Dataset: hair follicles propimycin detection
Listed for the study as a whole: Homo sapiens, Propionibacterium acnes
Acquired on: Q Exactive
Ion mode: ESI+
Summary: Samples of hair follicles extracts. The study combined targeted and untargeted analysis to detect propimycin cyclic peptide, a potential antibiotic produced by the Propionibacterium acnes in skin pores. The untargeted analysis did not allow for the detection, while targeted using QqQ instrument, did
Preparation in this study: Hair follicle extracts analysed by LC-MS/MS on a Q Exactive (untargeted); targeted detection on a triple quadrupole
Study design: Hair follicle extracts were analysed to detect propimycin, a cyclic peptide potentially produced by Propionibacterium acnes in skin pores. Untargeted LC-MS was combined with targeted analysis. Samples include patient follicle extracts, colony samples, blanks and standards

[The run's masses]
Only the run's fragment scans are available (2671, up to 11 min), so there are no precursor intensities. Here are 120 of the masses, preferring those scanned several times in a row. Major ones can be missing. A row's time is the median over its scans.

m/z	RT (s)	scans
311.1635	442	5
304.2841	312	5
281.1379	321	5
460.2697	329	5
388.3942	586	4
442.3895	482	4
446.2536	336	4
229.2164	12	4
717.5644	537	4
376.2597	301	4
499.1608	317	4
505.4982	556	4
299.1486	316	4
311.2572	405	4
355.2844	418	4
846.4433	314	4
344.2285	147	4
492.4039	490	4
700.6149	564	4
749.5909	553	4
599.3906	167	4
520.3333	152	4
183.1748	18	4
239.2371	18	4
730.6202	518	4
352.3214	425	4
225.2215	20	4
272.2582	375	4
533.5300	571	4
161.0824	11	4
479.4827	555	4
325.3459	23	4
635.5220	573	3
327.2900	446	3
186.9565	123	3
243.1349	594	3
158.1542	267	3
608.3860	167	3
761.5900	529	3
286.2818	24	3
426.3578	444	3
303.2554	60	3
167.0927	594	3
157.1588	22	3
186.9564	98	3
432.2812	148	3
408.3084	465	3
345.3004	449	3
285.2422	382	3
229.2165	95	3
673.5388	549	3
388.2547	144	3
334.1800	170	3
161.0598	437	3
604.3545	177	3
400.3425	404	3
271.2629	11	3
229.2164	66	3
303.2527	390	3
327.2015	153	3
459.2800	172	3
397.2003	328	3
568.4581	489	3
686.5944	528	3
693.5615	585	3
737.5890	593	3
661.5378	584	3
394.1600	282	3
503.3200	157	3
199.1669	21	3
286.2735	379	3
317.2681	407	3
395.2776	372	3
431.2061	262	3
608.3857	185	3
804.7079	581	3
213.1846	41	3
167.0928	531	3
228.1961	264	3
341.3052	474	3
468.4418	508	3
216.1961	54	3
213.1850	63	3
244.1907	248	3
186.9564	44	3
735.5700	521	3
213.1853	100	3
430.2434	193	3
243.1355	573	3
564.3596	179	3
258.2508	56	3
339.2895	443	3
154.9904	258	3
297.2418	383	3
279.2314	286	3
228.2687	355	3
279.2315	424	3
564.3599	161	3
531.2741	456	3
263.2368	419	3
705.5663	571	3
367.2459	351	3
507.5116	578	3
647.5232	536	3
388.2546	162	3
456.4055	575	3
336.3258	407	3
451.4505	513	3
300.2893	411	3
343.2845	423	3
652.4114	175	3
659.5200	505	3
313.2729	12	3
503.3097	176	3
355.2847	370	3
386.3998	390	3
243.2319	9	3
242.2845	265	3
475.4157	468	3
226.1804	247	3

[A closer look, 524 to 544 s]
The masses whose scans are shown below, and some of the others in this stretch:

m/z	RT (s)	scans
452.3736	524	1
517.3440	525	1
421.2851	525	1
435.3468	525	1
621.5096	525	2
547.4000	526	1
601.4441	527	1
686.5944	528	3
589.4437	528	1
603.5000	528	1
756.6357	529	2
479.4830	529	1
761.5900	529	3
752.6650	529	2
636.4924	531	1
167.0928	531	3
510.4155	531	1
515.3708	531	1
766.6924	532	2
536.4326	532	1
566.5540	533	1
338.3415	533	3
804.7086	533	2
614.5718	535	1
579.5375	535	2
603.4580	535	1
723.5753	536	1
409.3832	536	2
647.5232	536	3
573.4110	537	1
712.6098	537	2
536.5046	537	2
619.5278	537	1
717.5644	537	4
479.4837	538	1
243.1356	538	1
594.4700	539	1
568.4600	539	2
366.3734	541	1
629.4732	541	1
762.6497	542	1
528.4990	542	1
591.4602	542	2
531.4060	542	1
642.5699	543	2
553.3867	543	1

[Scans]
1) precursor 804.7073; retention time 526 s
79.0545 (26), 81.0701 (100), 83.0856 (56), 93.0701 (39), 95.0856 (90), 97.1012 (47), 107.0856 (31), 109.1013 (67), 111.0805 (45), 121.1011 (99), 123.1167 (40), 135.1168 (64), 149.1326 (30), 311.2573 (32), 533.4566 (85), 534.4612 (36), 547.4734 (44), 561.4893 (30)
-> Level 3: TG 47:3 | C50H90O6 | [M+NH4]+.
Peak formulas, by exact mass: 561.4893 = C36H65O4+; 547.4734 = C35H63O4+; 533.4566 = C34H61O4+; 311.2573 = C19H35O3+; 149.1326 = C11H17+; 111.0805 = C7H11O+; 109.1013 = C8H13+; 107.0856 = C8H11+; 97.1012 = C7H13+; 95.0856 = C7H11+; 93.0701 = C7H9+; 83.0856 = C6H11+; 81.0701 = C6H9+; 79.0545 = C6H7+

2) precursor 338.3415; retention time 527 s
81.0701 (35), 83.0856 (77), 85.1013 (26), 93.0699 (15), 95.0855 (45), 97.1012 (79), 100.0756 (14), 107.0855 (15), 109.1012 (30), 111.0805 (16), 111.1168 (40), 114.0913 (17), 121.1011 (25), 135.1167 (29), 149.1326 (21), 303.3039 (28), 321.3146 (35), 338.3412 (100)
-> A weak lead: FA 22:1 amide, C22H43NO, [M+H]+. Confidence 0.52.
Peak formulas, by exact mass: 338.3412 = precursor; 321.3146 = C22H41O+ (loss of NH3); 303.3039 = C22H39+ (loss of H2O + NH3); 149.1326 = C11H17+; 114.0913 = C6H12NO+; 111.1168 = C8H15+; 111.0805 = C7H11O+; 109.1012 = C8H13+; 107.0855 = C8H11+; 100.0756 = C5H10NO+; 97.1012 = C7H13+; 95.0855 = C7H11+; 93.0699 = C7H9+; 85.1013 = C6H13+; 83.0856 = C6H11+; 81.0701 = C6H9+

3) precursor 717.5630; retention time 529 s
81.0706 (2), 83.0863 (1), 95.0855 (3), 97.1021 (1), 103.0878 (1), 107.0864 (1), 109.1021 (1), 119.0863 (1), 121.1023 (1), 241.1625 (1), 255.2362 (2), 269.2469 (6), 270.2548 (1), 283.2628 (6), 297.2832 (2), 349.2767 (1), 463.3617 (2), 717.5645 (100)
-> By mass alone: 119.0863 C9H11+, 109.1021 C8H13+, 107.0864 C8H11+, 97.1021 C7H13+, 95.0855 C7H11+, 83.0863 C6H11+, 81.0706 C6H9+. No formula scored well. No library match.

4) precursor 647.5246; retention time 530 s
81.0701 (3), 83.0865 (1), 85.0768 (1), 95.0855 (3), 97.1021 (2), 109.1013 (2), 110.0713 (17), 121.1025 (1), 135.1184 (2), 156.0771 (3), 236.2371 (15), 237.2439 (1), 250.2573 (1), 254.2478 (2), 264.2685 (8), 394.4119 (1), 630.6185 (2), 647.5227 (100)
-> By mass alone: 109.1013 C8H13+, 97.1021 C7H13+, 95.0855 C7H11+, 85.0768 C4H9N2+, 83.0865 C6H11+, 81.0701 C6H9+. No formula scored well. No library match.

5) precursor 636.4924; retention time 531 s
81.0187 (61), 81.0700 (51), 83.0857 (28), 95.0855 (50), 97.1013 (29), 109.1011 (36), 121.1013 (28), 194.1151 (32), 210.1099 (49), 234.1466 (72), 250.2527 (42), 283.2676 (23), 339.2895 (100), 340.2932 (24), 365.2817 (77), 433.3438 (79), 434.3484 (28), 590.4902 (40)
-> Mass differences fit CH2O2 to 590.4902. By mass alone: 109.1011 C8H13+, 97.1013 C7H13+, 95.0855 C7H11+, 83.0857 C6H11+, 81.0700 C6H9+. Formula candidates: C36H66N3O6+, score 0.19. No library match.

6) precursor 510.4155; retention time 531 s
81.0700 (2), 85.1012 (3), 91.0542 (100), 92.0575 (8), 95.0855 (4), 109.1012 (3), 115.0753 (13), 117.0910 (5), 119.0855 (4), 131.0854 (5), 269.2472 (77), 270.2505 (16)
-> Tentatively 2-[2-(2-phenylmethoxypropoxy)propoxy]propyl tetradecanoate, CCCCCCCCCCCCCC(=O)OCC(C)OCC(C)OCC(C)OCc1ccccc1 or a related isomer (C30H52O5, [M+NH4]+). Confidence 0.51. Likely class: Benzene and substituted derivatives.
Peak formulas, by exact mass: 269.2472 = C17H33O2+; 131.0854 = C10H11+; 119.0855 = C9H11+; 117.0910 = C6H13O2+; 115.0753 = C6H11O2+; 95.0855 = C7H11+; 91.0542 = C7H7+
Ranked candidates for C30H52O5 [M+NH4]+: 39% 2-[2-(2-phenylmethoxypropoxy)propoxy]propyl tetradecanoate, CCCCCCCCCCCCCC(=O)OCC(C)OCC(C)OCC(C)OCc1ccccc1; 28% CCCCCCCCCCCCCC(=O)OC(C)COC(C)COC(C)COCc1ccccc1; 33% not listed

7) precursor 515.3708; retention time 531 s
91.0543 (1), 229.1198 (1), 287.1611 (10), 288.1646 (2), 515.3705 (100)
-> Elutes with scan 6, and together they fit one molecule, C30H52O5, as [M+NH4]+ there and [M+Na]+ here. That would make the ion C30H52NaO5+.
Peak formulas, by exact mass: 515.3705 = precursor; 287.1611 = C16H24NaO3+; 229.1198 = C13H18NaO2+; 91.0543 = C7H7+
Ranked candidates for C30H52O5 [M+Na]+: 13% 2-[2-(2-phenylmethoxypropoxy)propoxy]propyl tetradecanoate, CCCCCCCCCCCCCC(=O)OCC(C)OCC(C)OCC(C)OCc1ccccc1; 12% CCCCCCCCCCCCCC(=O)OC1CCC2(CO2)C(C2(C)OC2CC=C(C)C)C1OC (in silico); 75% not listed

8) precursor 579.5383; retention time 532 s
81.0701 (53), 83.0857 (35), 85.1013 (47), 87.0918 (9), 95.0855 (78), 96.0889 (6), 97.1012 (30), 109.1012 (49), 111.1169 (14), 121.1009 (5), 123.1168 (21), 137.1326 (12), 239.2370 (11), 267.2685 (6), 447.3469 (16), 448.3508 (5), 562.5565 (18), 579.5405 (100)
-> By mass alone: 137.1326 C10H17+, 111.1169 C8H15+, 109.1012 C8H13+, 97.1012 C7H13+, 95.0855 C7H11+, 87.0918 C4H11N2+, 85.1013 C6H13+, 83.0857 C6H11+, 81.0701 C6H9+. Formula candidates: C37H71O4+, score 0.15. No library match.

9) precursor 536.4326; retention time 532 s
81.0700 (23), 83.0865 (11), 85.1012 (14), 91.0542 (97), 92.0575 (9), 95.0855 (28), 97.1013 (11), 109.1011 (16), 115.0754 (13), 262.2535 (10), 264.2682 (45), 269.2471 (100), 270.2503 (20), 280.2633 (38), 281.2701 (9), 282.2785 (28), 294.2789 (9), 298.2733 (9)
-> Formula candidates: C32H58NO5+, score 0.58. Under C32H58NO5+: fragment formulas: 298.2733 C18H36NO2+, 294.2789 C19H36NO+, 282.2785 C18H36NO+, 280.2633 C18H34NO+, 269.2471 C17H33O2+, 264.2682 C18H34N+, 262.2535 C18H32N+, 115.0754 C6H11O2+, 109.1011 C8H13+, 97.1013 C7H13+, 95.0855 C7H11+, 91.0542 C7H7+, 85.1012 C6H13+, 83.0865 C6H11+, 81.0700 C6H9+. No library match.

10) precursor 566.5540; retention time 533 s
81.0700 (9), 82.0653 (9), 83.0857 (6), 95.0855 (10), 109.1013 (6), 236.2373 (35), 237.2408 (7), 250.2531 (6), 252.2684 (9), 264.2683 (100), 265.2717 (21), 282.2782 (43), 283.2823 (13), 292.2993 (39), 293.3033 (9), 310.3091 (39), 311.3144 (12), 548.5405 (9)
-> A weak lead: Cer 36:1;O2, C36H71NO3, [M+H]+. Confidence 0.58.
Peak formulas, by exact mass: 548.5405 = C36H70NO2+ (loss of H2O); 310.3091 = C20H40NO+; 292.2993 = C20H38N+; 282.2782 = C18H36NO+; 264.2683 = C18H34N+; 252.2684 = C17H34N+; 250.2531 = C17H32N+; 236.2373 = C16H30N+; 109.1013 = C8H13+; 95.0855 = C7H11+; 83.0857 = C6H11+; 82.0653 = C5H8N+; 81.0700 = C6H9+

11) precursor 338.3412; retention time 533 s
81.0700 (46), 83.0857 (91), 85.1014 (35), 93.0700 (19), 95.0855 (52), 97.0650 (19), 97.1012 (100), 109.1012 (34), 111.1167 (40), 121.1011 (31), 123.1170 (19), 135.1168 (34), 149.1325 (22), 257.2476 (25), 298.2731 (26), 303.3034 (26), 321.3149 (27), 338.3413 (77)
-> Ion C22H44NO+, likely [M+H]+ of C22H43NO; structure open. Confidence 0.95. Likely class: Fatty Acyls.
Peak formulas, by exact mass: 338.3413 = precursor; 321.3149 = C22H41O+ (loss of NH3); 303.3034 = C22H39+ (loss of H2O + NH3); 149.1325 = C11H17+; 111.1167 = C8H15+; 109.1012 = C8H13+; 97.1012 = C7H13+; 97.0650 = C6H9O+; 95.0855 = C7H11+; 93.0700 = C7H9+; 85.1014 = C6H13+; 83.0857 = C6H11+; 81.0700 = C6H9+

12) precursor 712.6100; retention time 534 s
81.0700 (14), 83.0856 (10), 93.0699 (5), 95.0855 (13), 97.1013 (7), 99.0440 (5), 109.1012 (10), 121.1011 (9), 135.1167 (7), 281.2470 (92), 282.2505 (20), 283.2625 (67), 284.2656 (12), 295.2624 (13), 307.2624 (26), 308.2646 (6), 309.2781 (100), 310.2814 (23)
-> By mass alone: 109.1012 C8H13+, 97.1013 C7H13+, 95.0855 C7H11+, 93.0699 C7H9+, 83.0856 C6H11+, 81.0700 C6H9+. No formula scored well. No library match.

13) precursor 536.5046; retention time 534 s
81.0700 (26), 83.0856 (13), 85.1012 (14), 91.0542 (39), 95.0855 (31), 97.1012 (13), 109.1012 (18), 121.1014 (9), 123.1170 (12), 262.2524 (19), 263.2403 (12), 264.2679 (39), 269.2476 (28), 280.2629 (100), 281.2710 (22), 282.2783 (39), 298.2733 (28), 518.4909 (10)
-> Cer 34:2;O2, C34H65NO3, [M+H]+; ceramide by its class-specific fragments. Only the total of carbons and double bonds is known.
Peak formulas, by exact mass: 518.4909 = C34H64NO2+ (loss of H2O); 298.2733 = C18H36NO2+; 282.2783 = C18H36NO+; 280.2629 = C18H34NO+; 269.2476 = C17H33O2+; 264.2679 = C18H34N+; 262.2524 = C18H32N+; 109.1012 = C8H13+; 97.1012 = C7H13+; 95.0855 = C7H11+; 91.0542 = C7H7+; 85.1012 = C6H13+; 83.0856 = C6H11+; 81.0700 = C6H9+

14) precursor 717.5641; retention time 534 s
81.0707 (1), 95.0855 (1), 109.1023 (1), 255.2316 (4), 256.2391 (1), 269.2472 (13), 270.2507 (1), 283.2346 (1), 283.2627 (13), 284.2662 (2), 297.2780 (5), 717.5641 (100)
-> By mass alone: 95.0855 C7H11+, 81.0707 C6H9+. Formula candidates: C44H77O7+, score 0.44; C39H77N2O9+, score 0.13. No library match.

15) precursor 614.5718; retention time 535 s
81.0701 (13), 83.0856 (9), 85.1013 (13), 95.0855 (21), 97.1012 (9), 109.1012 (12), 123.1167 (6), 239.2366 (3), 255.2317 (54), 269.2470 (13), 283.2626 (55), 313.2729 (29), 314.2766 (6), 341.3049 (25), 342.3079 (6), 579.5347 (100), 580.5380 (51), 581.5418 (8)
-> [M+NH4]+ of DG 16:0_18:0, C37H72O5 (rule-based lipid annotation).
Peak formulas, by exact mass: 579.5347 = C37H71O4+ (loss of H2O + NH3); 341.3049 = C21H41O3+; 313.2729 = C19H37O3+; 283.2626 = C18H35O2+; 269.2470 = C17H33O2+; 255.2317 = C16H31O2+; 109.1012 = C8H13+; 97.1012 = C7H13+; 95.0855 = C7H11+; 85.1013 = C6H13+; 83.0856 = C6H11+; 81.0701 = C6H9+

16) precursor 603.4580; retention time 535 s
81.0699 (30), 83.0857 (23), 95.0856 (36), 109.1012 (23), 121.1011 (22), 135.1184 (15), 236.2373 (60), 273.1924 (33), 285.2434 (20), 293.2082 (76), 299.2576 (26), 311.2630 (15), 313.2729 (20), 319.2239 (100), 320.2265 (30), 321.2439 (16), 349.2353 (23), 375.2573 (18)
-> Tentative composition C35H64NaO6+.
Peak formulas, by exact mass: 321.2439 = C20H33O3+; 319.2239 = C18H32NaO3+; 313.2729 = C19H37O3+; 299.2576 = C18H35O3+; 293.2082 = C16H30NaO3+; 285.2434 = C17H33O3+; 109.1012 = C8H13+; 95.0856 = C7H11+; 83.0857 = C6H11+; 81.0699 = C6H9+

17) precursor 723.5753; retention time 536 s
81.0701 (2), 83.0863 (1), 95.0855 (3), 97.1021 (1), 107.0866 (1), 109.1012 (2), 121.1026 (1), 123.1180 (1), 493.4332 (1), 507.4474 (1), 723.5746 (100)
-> Tentative composition C43H79O8+. Confidence 0.55.
Peak formulas, by exact mass: 723.5746 = precursor; 109.1012 = C8H13+; 107.0866 = C8H11+; 97.1021 = C7H13+; 95.0855 = C7H11+; 83.0863 = C6H11+; 81.0701 = C6H9+
Ranked candidates for C43H78O8 [M+H]+: 22% 2,3-diacetyloxypropyl 18-octadec-12-enoyloxyoctadecanoate, CCCCCC=CCCCCCCCCCCC(=O)OCCCCCCCCCCCCCCCCCC(=O)OCC(COC(C)=O)OC(C)=O; 3% 2,3-diacetyloxypropyl 12-octadec-2-enoyloxyoctadecanoate, CCCCCCCCCCCCCCCC=CC(=O)OC(CCCCCC)CCCCCCCCCCC(=O)OCC(COC(C)=O)OC(C)=O; 75% not listed

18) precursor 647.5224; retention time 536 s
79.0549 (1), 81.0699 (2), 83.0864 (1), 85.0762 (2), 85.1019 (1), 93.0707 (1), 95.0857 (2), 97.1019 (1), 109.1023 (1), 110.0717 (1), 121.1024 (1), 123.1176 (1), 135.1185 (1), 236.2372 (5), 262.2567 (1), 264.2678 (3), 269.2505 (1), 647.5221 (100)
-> Composition C38H72NaO6+; not identified further. This ion alone may not settle the call.

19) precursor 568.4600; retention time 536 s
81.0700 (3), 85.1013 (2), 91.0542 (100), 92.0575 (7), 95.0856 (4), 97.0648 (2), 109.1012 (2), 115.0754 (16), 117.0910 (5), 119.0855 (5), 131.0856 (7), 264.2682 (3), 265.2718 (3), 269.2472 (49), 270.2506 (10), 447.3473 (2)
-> Ion C33H62NO6+, likely [M+NH4]+ of C33H58O6; structure open. Confidence 0.87.
Peak formulas, by exact mass: 269.2472 = C17H33O2+; 131.0856 = C10H11+; 119.0855 = C9H11+; 117.0910 = C6H13O2+; 115.0754 = C6H11O2+; 91.0542 = C7H7+
Ranked candidates for C33H58O6 [M+NH4]+: 7% CCCCCCCCCCCCCC(=O)OCC(C)OCC(C)OCC(C)OCC(C)OCc1ccccc1 (in silico); 3% CCCCCCCCCCCCCC(=O)OC(C)COC(C)COC(C)COC(C)COCc1ccccc1 (in silico); 90% not listed

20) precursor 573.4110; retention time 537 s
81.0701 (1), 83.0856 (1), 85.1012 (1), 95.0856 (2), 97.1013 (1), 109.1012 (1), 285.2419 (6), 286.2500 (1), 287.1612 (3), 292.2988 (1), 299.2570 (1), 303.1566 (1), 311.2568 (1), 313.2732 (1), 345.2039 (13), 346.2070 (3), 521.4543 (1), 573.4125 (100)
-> Comes out with scan 19, and together they fit one molecule, C33H58O6, as [M+NH4]+ there and [M+Na]+ here. The ion is then C33H58NaO6+.
Peak formulas, by exact mass: 573.4125 = precursor; 345.2039 = C19H30NaO4+; 313.2732 = C19H37O3+; 303.1566 = C16H24NaO4+; 299.2570 = C18H35O3+; 287.1612 = C16H24NaO3+; 285.2419 = C17H33O3+; 109.1012 = C8H13+; 97.1013 = C7H13+; 95.0856 = C7H11+; 85.1012 = C6H13+; 83.0856 = C6H11+; 81.0701 = C6H9+

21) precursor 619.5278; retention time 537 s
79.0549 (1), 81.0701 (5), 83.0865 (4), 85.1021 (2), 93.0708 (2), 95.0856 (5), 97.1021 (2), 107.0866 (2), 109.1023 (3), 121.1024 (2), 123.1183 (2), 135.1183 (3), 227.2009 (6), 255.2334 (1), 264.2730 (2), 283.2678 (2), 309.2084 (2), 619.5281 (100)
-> Elutes with scan 15, and together they fit one molecule, C37H72O5, as [M+NH4]+ there and [M+Na]+ here. That would make the ion C37H72NaO5+.
Peak formulas, by exact mass: 619.5281 = precursor; 255.2334 = C16H31O2+; 227.2009 = C14H27O2+; 107.0866 = C8H11+; 97.1021 = C7H13+; 95.0856 = C7H11+; 93.0708 = C7H9+; 85.1021 = C6H13+; 83.0865 = C6H11+; 81.0701 = C6H9+; 79.0549 = C6H7+

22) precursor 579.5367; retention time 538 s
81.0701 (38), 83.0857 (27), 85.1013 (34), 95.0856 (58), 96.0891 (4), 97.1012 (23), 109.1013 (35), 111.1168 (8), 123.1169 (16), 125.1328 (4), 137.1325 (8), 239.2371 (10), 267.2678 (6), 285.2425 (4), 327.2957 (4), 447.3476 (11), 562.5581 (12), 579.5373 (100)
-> Elutes with scan 15, and the two masses fit one molecule, C37H72O5, as [M+NH4]+ there and [M+H-H2O]+ here. That would make the ion C37H71O4+.
Peak formulas, by exact mass: 579.5373 = precursor; 285.2425 = C17H33O3+; 267.2678 = C18H35O+; 239.2371 = C16H31O+; 137.1325 = C10H17+; 125.1328 = C9H17+; 111.1168 = C8H15+; 109.1013 = C8H13+; 97.1012 = C7H13+; 95.0856 = C7H11+; 85.1013 = C6H13+; 83.0857 = C6H11+; 81.0701 = C6H9+

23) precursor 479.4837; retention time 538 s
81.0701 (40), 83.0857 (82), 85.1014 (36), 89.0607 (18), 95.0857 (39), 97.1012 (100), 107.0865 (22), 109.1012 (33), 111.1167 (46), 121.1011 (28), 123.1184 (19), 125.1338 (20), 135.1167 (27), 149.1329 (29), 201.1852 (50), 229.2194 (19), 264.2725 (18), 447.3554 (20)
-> Ion C32H63O2+, likely [M+H]+ of C32H62O2; structure open. Confidence 0.76.
Peak formulas, by exact mass: 201.1852 = C12H25O2+; 149.1329 = C11H17+; 111.1167 = C8H15+; 109.1012 = C8H13+; 107.0865 = C8H11+; 97.1012 = C7H13+; 95.0857 = C7H11+; 85.1014 = C6H13+; 83.0857 = C6H11+; 81.0701 = C6H9+

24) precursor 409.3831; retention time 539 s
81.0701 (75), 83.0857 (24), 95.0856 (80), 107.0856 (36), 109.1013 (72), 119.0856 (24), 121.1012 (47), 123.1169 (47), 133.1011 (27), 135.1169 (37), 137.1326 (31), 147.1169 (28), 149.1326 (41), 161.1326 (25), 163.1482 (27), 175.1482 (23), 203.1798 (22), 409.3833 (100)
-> Composition C30H49+; not identified further. This scan alone may not settle the call. Confidence 0.98.
Peak formulas, by exact mass: 409.3833 = precursor; 203.1798 = C15H23+; 175.1482 = C13H19+; 163.1482 = C12H19+; 161.1326 = C12H17+; 149.1326 = C11H17+; 147.1169 = C11H15+; 137.1326 = C10H17+; 133.1011 = C10H13+; 119.0856 = C9H11+; 109.1013 = C8H13+; 107.0856 = C8H11+; 95.0856 = C7H11+; 83.0857 = C6H11+; 81.0701 = C6H9+

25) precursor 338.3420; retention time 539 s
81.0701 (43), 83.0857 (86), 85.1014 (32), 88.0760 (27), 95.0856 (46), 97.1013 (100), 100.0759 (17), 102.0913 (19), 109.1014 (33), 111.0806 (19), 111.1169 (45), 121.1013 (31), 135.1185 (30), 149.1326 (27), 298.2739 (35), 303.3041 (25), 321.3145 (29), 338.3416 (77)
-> A weak lead: FA 22:1 amide, C22H43NO, [M+H]+. Confidence 0.51.
Peak formulas, by exact mass: 338.3416 = precursor; 321.3145 = C22H41O+ (loss of NH3); 303.3041 = C22H39+ (loss of H2O + NH3); 149.1326 = C11H17+; 111.1169 = C8H15+; 111.0806 = C7H11O+; 109.1014 = C8H13+; 102.0913 = C5H12NO+; 100.0759 = C5H10NO+; 97.1013 = C7H13+; 95.0856 = C7H11+; 88.0760 = C4H10NO+; 85.1014 = C6H13+; 83.0857 = C6H11+; 81.0701 = C6H9+

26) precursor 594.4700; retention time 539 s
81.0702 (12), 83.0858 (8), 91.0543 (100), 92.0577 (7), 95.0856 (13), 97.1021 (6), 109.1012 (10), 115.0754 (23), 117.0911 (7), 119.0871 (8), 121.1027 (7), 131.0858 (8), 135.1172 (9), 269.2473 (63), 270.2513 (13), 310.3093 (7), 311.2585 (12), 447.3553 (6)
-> Tentative composition C33H65NNaO6+. This ion alone may not settle the call. Confidence 0.84.
Peak formulas, by exact mass: 311.2585 = C19H35O3+; 310.3093 = C20H40NO+; 269.2473 = C17H33O2+; 131.0858 = C10H11+; 117.0911 = C6H13O2+; 115.0754 = C6H11O2+; 109.1012 = C8H13+; 97.1021 = C7H13+; 95.0856 = C7H11+; 91.0543 = C7H7+; 83.0858 = C6H11+; 81.0702 = C6H9+

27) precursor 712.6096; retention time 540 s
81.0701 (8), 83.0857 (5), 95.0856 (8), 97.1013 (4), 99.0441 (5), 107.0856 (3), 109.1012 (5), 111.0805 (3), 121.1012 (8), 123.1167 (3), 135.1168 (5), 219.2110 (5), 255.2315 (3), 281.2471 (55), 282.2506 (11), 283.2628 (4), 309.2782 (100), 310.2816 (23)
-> By mass alone: 95.0856 C7H11+, 83.0857 C6H11+, 81.0701 C6H9+. No formula scored well. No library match.

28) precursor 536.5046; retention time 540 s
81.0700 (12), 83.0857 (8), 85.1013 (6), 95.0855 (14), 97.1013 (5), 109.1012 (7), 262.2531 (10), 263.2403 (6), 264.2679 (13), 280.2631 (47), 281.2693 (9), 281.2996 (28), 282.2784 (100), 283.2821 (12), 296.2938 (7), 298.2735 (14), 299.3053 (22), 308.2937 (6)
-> Ion C34H66NO3+, likely [M+H]+ of C34H65NO3; structure open. Confidence 0.89.
Peak formulas, by exact mass: 308.2937 = C20H38NO+; 298.2735 = C18H36NO2+; 296.2938 = C19H38NO+; 282.2784 = C18H36NO+; 280.2631 = C18H34NO+; 264.2679 = C18H34N+; 262.2531 = C18H32N+; 109.1012 = C8H13+; 97.1013 = C7H13+; 95.0855 = C7H11+; 85.1013 = C6H13+; 83.0857 = C6H11+; 81.0700 = C6H9+
Ranked candidates for C34H65NO3 [M+H]+: 13% CCCCCCCCCCCCCC=CC(O)C(C=O)NC(=O)CCCCCCCCCCCCCCC; 87% not listed

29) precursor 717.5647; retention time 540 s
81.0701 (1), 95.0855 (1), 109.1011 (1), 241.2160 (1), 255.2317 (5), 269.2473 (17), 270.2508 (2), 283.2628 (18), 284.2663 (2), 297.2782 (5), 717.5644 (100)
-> Formula candidates: C44H77O7+, score 0.52. Top candidate: [M+H]+ of C44H76O7. Under C44H77O7+: peaks explained: 297.2782 C19H37O2+, 283.2628 C18H35O2+, 269.2473 C17H33O2+, 255.2317 C16H31O2+, 241.2160 C15H29O2+, 95.0855 C7H11+, 81.0701 C6H9+. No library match.

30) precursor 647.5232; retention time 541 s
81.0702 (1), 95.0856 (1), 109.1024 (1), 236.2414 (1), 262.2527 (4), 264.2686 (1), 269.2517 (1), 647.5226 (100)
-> Tentative composition C38H72NaO6+. This ion alone may not settle the call.

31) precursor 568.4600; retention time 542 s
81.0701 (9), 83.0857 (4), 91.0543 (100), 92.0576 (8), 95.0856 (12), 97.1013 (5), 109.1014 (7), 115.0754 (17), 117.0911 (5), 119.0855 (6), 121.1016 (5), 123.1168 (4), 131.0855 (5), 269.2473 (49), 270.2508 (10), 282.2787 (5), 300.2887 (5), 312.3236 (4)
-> Ion C33H62NO6+, likely [M+NH4]+ of C33H58O6; structure open. Confidence 0.85. Likely class: Benzene and substituted derivatives.
Peak formulas, by exact mass: 300.2887 = C18H38NO2+; 282.2787 = C18H36NO+; 269.2473 = C17H33O2+; 131.0855 = C10H11+; 119.0855 = C9H11+; 117.0911 = C6H13O2+; 115.0754 = C6H11O2+; 109.1014 = C8H13+; 97.1013 = C7H13+; 95.0856 = C7H11+; 91.0543 = C7H7+; 83.0857 = C6H11+; 81.0701 = C6H9+
Ranked candidates for C33H58O6 [M+NH4]+: 7% CCCCCCCCCCCCCC(=O)OCC(C)OCC(C)OCC(C)OCC(C)OCc1ccccc1 (in silico); 3% CCCCCCCCCCCCCC(=O)OC(C)COC(C)COC(C)COC(C)COCc1ccccc1 (in silico); 90% not listed

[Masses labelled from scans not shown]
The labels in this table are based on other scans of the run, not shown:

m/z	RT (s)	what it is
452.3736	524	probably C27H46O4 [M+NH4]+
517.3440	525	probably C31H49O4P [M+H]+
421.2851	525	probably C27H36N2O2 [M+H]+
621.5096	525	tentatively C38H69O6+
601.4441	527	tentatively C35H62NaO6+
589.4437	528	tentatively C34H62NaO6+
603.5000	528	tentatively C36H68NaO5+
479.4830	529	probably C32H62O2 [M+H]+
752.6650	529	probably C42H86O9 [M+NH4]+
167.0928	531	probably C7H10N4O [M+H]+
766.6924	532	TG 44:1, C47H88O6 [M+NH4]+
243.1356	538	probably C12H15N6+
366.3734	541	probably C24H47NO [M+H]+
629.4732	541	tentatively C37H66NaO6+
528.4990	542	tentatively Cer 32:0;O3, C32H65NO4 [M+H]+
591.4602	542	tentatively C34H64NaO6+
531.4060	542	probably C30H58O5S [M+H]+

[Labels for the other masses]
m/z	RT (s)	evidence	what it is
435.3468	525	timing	probably [M+H]+ of the molecule that gives 452.3736 (C27H46O4)
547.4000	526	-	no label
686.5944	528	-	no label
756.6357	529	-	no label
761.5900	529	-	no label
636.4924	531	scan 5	no label
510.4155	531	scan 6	tentatively 2-[2-(2-phenylmethoxypropoxy)propoxy]propyl tetradecanoate or an isomer, C30H52O5 [M+NH4]+
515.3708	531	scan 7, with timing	probably [M+Na]+ of the molecule that gives 510.4155 (C30H52O5)
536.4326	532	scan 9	no label
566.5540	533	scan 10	tentatively Cer 36:1;O2, C36H71NO3 [M+H]+
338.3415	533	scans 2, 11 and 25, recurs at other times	tentatively FA 22:1 amide, C22H43NO [M+H]+, usually a lab contaminant (perhaps background, or a peak's tail)
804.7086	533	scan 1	TG 47:3, C50H90O6 [M+NH4]+
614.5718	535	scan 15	DG 16:0_18:0, C37H72O5 [M+NH4]+
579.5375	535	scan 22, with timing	probably [M+H-H2O]+ of the molecule that gives 614.5718 (DG 16:0_18:0)
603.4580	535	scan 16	tentatively C35H64NaO6+
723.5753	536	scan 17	tentatively C43H79O8+
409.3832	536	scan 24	probably C30H49+
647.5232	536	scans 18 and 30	probably C38H72NaO6+
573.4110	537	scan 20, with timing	probably [M+Na]+ of the molecule that gives 568.4600 (C33H58O6)
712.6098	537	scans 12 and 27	no label
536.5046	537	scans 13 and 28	Cer 34:2;O2, C34H65NO3 [M+H]+
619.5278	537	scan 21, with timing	probably [M+Na]+ of the molecule that gives 614.5718 (DG 16:0_18:0)
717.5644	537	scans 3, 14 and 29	no label
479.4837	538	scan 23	probably C32H62O2 [M+H]+
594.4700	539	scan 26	tentatively C33H65NNaO6+
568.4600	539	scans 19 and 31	probably C33H58O6 [M+NH4]+
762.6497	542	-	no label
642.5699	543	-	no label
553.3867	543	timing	probably [M+Na]+ of the molecule that gives 531.4060 (C30H58O5S)

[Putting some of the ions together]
- At 524 s, 2 masses probably come from one molecule, C27H46O4: 452.3736 [M+NH4]+ and 435.3468 [M+H]+.
- At 531 s, 2 masses probably come from one molecule, tentatively 2-[2-(2-phenylmethoxypropoxy)propoxy]propyl tetradecanoate or an isomer (C30H52O5): 510.4155 [M+NH4]+ and 515.3708 [M+Na]+.
- At 535 s, 3 masses probably come from one molecule, DG 16:0_18:0 (C37H72O5): 614.5718 [M+NH4]+, 619.5278 [M+Na]+ and 579.5375 [M+H-H2O]+.
- At 539 s, 2 masses probably come from one molecule, C33H58O6: 568.4600 [M+NH4]+ and 573.4110 [M+Na]+.
- At 542 s, 2 masses probably come from one molecule, C30H58O5S: 531.4060 [M+H]+ and 553.3867 [M+Na]+.